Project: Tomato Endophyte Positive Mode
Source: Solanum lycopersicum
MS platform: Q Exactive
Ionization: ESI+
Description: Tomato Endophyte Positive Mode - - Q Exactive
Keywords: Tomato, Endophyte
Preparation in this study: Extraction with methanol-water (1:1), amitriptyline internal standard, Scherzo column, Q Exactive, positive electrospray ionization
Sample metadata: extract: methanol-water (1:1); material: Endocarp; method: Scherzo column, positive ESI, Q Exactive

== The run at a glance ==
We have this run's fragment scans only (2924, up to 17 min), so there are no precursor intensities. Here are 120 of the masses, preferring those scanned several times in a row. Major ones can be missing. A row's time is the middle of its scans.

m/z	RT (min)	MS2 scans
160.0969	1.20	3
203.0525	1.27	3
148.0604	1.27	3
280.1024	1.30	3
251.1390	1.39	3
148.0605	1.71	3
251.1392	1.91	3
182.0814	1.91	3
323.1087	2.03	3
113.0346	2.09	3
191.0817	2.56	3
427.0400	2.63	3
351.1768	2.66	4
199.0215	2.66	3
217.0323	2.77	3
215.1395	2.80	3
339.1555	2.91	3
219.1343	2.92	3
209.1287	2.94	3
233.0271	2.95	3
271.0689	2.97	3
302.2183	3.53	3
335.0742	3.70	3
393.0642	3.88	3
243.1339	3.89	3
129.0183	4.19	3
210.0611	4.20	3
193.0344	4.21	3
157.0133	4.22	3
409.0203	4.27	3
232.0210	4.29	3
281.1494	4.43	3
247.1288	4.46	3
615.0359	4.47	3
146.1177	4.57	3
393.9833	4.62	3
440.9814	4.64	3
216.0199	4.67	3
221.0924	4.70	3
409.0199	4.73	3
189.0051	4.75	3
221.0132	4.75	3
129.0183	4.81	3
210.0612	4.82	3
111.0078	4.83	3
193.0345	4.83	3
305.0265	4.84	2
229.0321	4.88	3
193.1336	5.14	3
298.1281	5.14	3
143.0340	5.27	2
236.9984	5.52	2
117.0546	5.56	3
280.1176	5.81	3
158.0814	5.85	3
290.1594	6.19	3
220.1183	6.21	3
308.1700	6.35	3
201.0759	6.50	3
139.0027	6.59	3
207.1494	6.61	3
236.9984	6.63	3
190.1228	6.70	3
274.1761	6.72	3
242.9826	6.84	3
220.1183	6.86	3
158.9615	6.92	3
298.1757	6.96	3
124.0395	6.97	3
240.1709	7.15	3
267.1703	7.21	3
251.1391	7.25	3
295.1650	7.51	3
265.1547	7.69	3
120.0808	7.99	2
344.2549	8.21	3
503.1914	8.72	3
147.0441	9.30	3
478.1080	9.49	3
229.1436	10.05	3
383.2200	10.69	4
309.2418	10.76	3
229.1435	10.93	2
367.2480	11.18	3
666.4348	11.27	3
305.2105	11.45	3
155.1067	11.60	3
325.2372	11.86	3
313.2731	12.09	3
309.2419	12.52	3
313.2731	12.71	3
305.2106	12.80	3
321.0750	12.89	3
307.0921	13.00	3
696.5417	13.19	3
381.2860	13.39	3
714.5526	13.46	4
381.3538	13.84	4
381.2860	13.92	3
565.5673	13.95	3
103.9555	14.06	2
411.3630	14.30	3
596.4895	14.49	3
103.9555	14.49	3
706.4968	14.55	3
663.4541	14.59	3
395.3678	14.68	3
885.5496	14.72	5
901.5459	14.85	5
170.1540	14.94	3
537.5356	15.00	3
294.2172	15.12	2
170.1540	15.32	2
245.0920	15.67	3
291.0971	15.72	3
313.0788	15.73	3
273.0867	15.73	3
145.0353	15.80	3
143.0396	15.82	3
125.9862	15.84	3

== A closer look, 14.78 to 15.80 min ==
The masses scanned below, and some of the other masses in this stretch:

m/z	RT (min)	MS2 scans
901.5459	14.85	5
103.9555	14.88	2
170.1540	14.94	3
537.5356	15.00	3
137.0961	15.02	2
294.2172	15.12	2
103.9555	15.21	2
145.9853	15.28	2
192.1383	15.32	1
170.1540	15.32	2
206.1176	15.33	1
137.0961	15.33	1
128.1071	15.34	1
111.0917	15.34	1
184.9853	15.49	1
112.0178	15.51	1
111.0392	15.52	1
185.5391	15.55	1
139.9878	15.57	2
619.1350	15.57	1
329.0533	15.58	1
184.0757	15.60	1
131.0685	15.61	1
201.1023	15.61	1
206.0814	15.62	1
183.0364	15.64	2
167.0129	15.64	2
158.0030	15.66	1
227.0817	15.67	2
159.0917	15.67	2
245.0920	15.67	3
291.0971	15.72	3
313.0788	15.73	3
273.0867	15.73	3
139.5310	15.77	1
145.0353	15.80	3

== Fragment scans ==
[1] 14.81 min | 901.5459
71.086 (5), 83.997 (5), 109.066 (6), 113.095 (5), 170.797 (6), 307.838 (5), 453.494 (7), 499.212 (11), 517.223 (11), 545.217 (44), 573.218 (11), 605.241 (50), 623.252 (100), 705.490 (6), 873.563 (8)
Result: Likely formula C55H72N4O7 ([M+H]+, ion C55H73N4O7+).
Assigned peaks: 623.252 = C35H35N4O7+; 605.241 = C35H33N4O6+; 545.217 = C33H29N4O4+; 71.086 = C5H11+

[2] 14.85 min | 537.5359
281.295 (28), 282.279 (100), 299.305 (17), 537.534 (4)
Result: [M+H]+ of C34H68N2O2; probably N-[2-(hexadecanoylamino)ethyl]hexadecanamide, CCCCCCCCCCCCCCCC(=O)NCCNC(=O)CCCCCCCCCCCCCCC or a near isomer.
Assigned peaks: 537.534 = precursor; 299.305 = C18H39N2O+; 282.279 = C18H36NO+; 281.295 = C18H37N2+

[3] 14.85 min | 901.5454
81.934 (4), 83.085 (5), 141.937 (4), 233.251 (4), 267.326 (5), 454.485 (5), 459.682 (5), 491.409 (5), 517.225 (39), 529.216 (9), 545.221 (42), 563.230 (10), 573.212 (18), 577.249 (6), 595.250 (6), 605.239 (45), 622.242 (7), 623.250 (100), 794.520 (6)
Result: Best ion formula, uncertain: C55H73N4O7+.
Assigned peaks: 623.250 = C35H35N4O7+; 605.239 = C35H33N4O6+; 573.212 = C34H29N4O5+; 563.230 = C33H31N4O5+; 83.085 = C6H11+
Chance of each structure for C55H72N4O7 [M+H]+: 43% C=Cc1c(C)c2cc3nc(c4c5[nH]c(cc6nc(cc1[nH]2)C(C=O)=C6CC)c(C)c5C(=O)C4(O)C(=O)OC)C(CCC(=O)OCC=C(C)CCCC(C)CCCC(C)CCCC(C)C)C3C; 57% none of these

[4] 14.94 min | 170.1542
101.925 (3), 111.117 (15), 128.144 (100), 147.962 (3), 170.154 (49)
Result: Likely formula C10H19NO ([M+H]+, ion C10H20NO+).
Assigned peaks: 170.154 = precursor; 128.144 = C8H18N+ loss of C2H2O; 111.117 = C8H15+ loss of C2H5NO

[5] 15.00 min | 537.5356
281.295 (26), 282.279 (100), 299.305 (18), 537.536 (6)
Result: [M+H]+ of C34H68N2O2; probably N-[2-(hexadecanoylamino)ethyl]hexadecanamide, CCCCCCCCCCCCCCCC(=O)NCCNC(=O)CCCCCCCCCCCCCCC or a near isomer. Class: Fatty Acyls.
Assigned peaks: 537.536 = precursor; 299.305 = C18H39N2O+; 282.279 = C18H36NO+; 281.295 = C18H37N2+

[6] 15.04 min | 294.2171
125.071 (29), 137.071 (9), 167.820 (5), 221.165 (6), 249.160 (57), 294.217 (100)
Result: Neutral losses: C2H7N to 249.160. Tentative formulas, best first: C16H28N3O2+ 0.54. Under C16H28N3O2+: fragment formulas: 249.160 C14H21N2O2+, 221.165 C13H21N2O+, 137.071 C7H9N2O+, 125.071 C6H9N2O+. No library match.

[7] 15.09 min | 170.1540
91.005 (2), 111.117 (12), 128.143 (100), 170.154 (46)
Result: Likely formula C10H19NO ([M+H]+, ion C10H20NO+).
Assigned peaks: 170.154 = precursor; 128.143 = C8H18N+ loss of C2H2O; 111.117 = C8H15+ loss of C2H5NO

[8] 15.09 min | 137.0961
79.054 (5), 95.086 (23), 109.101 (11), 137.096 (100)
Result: Likely formula C9H12O ([M+H]+, ion C9H13O+).
Assigned peaks: 137.096 = precursor; 109.101 = C8H13+ loss of CO; 95.086 = C7H11+ loss of C2H2O; 79.054 = C6H7+ loss of C3H6O
Chance of each structure for C9H12O [M+H]+: 24% spiro[oxirane-2,8'-tricyclo[3.2.1.02,4]octane], C1C2C1C1CCC2C12CO2; 6% 4-methylidene-2-propylcyclopent-2-en-1-one, C=C1C=C(CCC)C(=O)C1; 5% 6-methylocta-4,5,7-trien-2-one, C=CC(C)=C=CCC(C)=O; 4% 3,7-dimethylbicyclo[2.2.1]hept-5-en-2-one, CC1C(=O)C2C=CC1C2C; 61% none of these

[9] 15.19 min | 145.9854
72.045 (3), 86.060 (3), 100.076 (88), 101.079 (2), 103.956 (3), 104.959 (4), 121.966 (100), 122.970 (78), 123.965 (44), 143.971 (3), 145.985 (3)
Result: Likely inorganic or metal-containing ion.

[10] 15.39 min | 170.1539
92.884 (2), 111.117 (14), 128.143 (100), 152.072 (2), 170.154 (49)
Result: Likely formula C10H19NO ([M+H]+, ion C10H20NO+).
Assigned peaks: 170.154 = precursor; 128.143 = C8H18N+ loss of C2H2O; 111.117 = C8H15+ loss of C2H5NO
Chance of each structure for C10H19NO [M+H]+: 12% N-oct-7-enylacetamide, C=CCCCCCCNC(C)=O; 88% none of these

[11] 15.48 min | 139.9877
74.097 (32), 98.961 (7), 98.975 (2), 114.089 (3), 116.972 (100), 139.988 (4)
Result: Likely inorganic or metal-containing ion. This scan alone may not settle the call.

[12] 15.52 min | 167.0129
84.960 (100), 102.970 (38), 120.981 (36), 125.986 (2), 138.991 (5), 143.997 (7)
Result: Likely inorganic or metal-containing ion.

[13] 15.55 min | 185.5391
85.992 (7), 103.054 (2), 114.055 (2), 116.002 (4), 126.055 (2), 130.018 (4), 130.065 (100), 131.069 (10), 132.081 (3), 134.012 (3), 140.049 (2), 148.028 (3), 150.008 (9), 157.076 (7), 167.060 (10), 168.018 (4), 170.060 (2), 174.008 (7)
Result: No confident formula. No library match.

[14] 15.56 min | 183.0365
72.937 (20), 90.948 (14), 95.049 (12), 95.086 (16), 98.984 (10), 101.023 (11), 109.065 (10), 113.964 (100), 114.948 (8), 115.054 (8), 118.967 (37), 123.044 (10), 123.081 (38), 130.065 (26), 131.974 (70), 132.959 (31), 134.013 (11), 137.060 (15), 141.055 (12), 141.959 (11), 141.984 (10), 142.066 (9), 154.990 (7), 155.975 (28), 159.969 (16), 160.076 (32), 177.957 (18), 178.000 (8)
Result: Low-mass fragments fit 137.060 C8H9O2+, 123.044 C7H7O2+, 101.023 C4H5O3+. No confident formula. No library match.

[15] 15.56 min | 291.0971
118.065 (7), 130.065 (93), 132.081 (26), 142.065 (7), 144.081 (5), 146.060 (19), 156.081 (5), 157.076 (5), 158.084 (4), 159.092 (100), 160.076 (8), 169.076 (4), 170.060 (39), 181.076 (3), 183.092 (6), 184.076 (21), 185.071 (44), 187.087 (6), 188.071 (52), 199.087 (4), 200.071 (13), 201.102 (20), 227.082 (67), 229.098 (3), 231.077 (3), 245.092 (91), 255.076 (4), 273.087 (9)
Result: [M+H]+ of C14H14N2O5; best candidate, uncertain: Malonyltryptophan, O=C(O)CC(=O)NC(Cc1c[nH]c2ccccc12)C(=O)O.
Assigned peaks: 273.087 = C14H13N2O4+ loss of H2O; 245.092 = C13H13N2O3+ loss of CH2O2; 227.082 = C13H11N2O2+ loss of CH2O2 + H2O; 201.102 = C12H13N2O+ loss of C2H2O4; 200.071 = C12H10NO2+ loss of C2H5NO3; 188.071 = C11H10NO2+ loss of C3H5NO3; 187.087 = C11H11N2O+ loss of C3H4O4; 185.071 = C11H9N2O+ loss of C3H6O4; 184.076 = C12H10NO+ loss of C2H5NO4; 183.092 = C12H11N2+ loss of C2H4O5; 170.060 = C11H8NO+ loss of C3H7NO4; 160.076 = C10H10NO+ loss of C4H5NO4; 159.092 = C10H11N2+ loss of C4H4O5; 157.076 = C10H9N2+ loss of C4H6O5; 156.081 = C11H10N+ loss of C3H5NO5; 146.060 = C9H8NO+ loss of C5H7NO4; 144.081 = C10H10N+ loss of C4H5NO5; 142.065 = C10H8N+ loss of C4H7NO5; 132.081 = C9H10N+ loss of C5H5NO5; 130.065 = C9H8N+ loss of C5H7NO5; 118.065 = C8H8N+ loss of C6H7NO5
Chance of each structure for C14H14N2O5 [M+H]+: 52% Malonyltryptophan, O=C(O)CC(=O)NC(Cc1c[nH]c2ccccc12)C(=O)O; 48% none of these

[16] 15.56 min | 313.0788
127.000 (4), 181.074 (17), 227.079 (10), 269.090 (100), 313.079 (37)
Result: Appears at about the same time as scan 15, and together they fit one molecule, C14H14N2O5, as [M+H]+ there and [M+Na]+ here. [M+Na]+ of C14H14N2O5; probably Malonyltryptophan, O=C(O)CC(=O)NC(Cc1c[nH]c2ccccc12)C(=O)O or a near isomer. Class: Carboxylic acids and derivatives.
Assigned peaks: 313.079 = precursor; 269.090 = C13H14N2NaO3+ loss of CO2; 227.079 = C11H12N2NaO2+ loss of C3H2O3; 181.074 = C10H10N2Na+ loss of C4H4O5
Chance of each structure for C14H14N2O5 [M+Na]+: 47% Malonyltryptophan, O=C(O)CC(=O)NC(Cc1c[nH]c2ccccc12)C(=O)O; 53% none of these

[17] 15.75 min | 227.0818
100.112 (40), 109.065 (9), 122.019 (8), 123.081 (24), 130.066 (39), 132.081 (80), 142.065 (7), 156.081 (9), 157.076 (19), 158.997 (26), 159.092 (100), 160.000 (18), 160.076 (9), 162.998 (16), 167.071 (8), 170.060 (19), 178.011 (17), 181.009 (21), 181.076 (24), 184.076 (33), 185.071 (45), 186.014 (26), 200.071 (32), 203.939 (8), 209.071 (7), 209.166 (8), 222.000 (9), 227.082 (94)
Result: Neutral losses: HCN to 200.071, C2H2O to 185.071, HNCO to 184.076, CH2O2 to 181.076. Tentative formulas, best first: C13H11N2O2+ 0.89. The first would be C13H10N2O2 as [M+H]+. Under C13H11N2O2+: peaks explained: 209.071 C13H9N2O+, 200.071 C12H10NO2+, 185.071 C11H9N2O+, 184.076 C12H10NO+, 181.076 C12H9N2+, 170.060 C11H8NO+, 160.076 C10H10NO+, 157.076 C10H9N2+, 156.081 C11H10N+, 142.065 C10H8N+, 130.066 C9H8N+. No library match.

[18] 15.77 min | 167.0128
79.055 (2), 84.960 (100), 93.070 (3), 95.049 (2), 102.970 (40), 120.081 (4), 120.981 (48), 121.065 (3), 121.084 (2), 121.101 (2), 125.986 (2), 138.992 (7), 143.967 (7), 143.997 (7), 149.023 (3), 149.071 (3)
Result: Likely inorganic or metal-containing ion.

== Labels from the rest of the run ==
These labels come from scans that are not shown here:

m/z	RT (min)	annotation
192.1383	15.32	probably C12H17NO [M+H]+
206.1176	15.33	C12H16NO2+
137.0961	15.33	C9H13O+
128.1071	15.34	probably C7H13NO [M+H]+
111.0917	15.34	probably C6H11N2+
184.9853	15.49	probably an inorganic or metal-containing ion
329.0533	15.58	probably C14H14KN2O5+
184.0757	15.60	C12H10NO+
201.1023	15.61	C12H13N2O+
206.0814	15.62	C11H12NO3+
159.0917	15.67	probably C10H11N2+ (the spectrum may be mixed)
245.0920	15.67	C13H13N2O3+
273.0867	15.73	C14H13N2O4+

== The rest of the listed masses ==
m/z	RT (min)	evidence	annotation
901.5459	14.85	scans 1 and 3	probably C55H72N4O7 [M+H]+
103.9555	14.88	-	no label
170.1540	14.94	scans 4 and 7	probably C10H19NO [M+H]+
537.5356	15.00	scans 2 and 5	likely N-[2-(hexadecanoylamino)ethyl]hexadecanamide or an isomer, C34H68N2O2 [M+H]+, usually a lab contaminant
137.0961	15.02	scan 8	probably C9H12O [M+H]+
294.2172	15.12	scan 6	no label
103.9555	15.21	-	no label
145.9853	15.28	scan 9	probably an inorganic or metal-containing ion
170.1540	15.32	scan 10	probably C10H19NO [M+H]+
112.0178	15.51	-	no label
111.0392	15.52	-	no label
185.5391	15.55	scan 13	no label
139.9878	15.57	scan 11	probably an inorganic or metal-containing ion
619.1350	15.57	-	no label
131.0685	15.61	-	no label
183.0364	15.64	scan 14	no label
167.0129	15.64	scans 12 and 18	probably an inorganic or metal-containing ion
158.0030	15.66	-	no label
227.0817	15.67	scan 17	no label
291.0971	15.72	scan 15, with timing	probably [M+H]+ of the molecule that gives 313.0788 (likely Malonyltryptophan or an isomer)
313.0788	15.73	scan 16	likely Malonyltryptophan or an isomer, C14H14N2O5 [M+Na]+
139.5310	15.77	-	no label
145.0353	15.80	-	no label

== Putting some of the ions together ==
- At 15.73 min, 2 masses probably come from one molecule, likely Malonyltryptophan or an isomer (C14H14N2O5): 313.0788 [M+Na]+ and 291.0971 [M+H]+.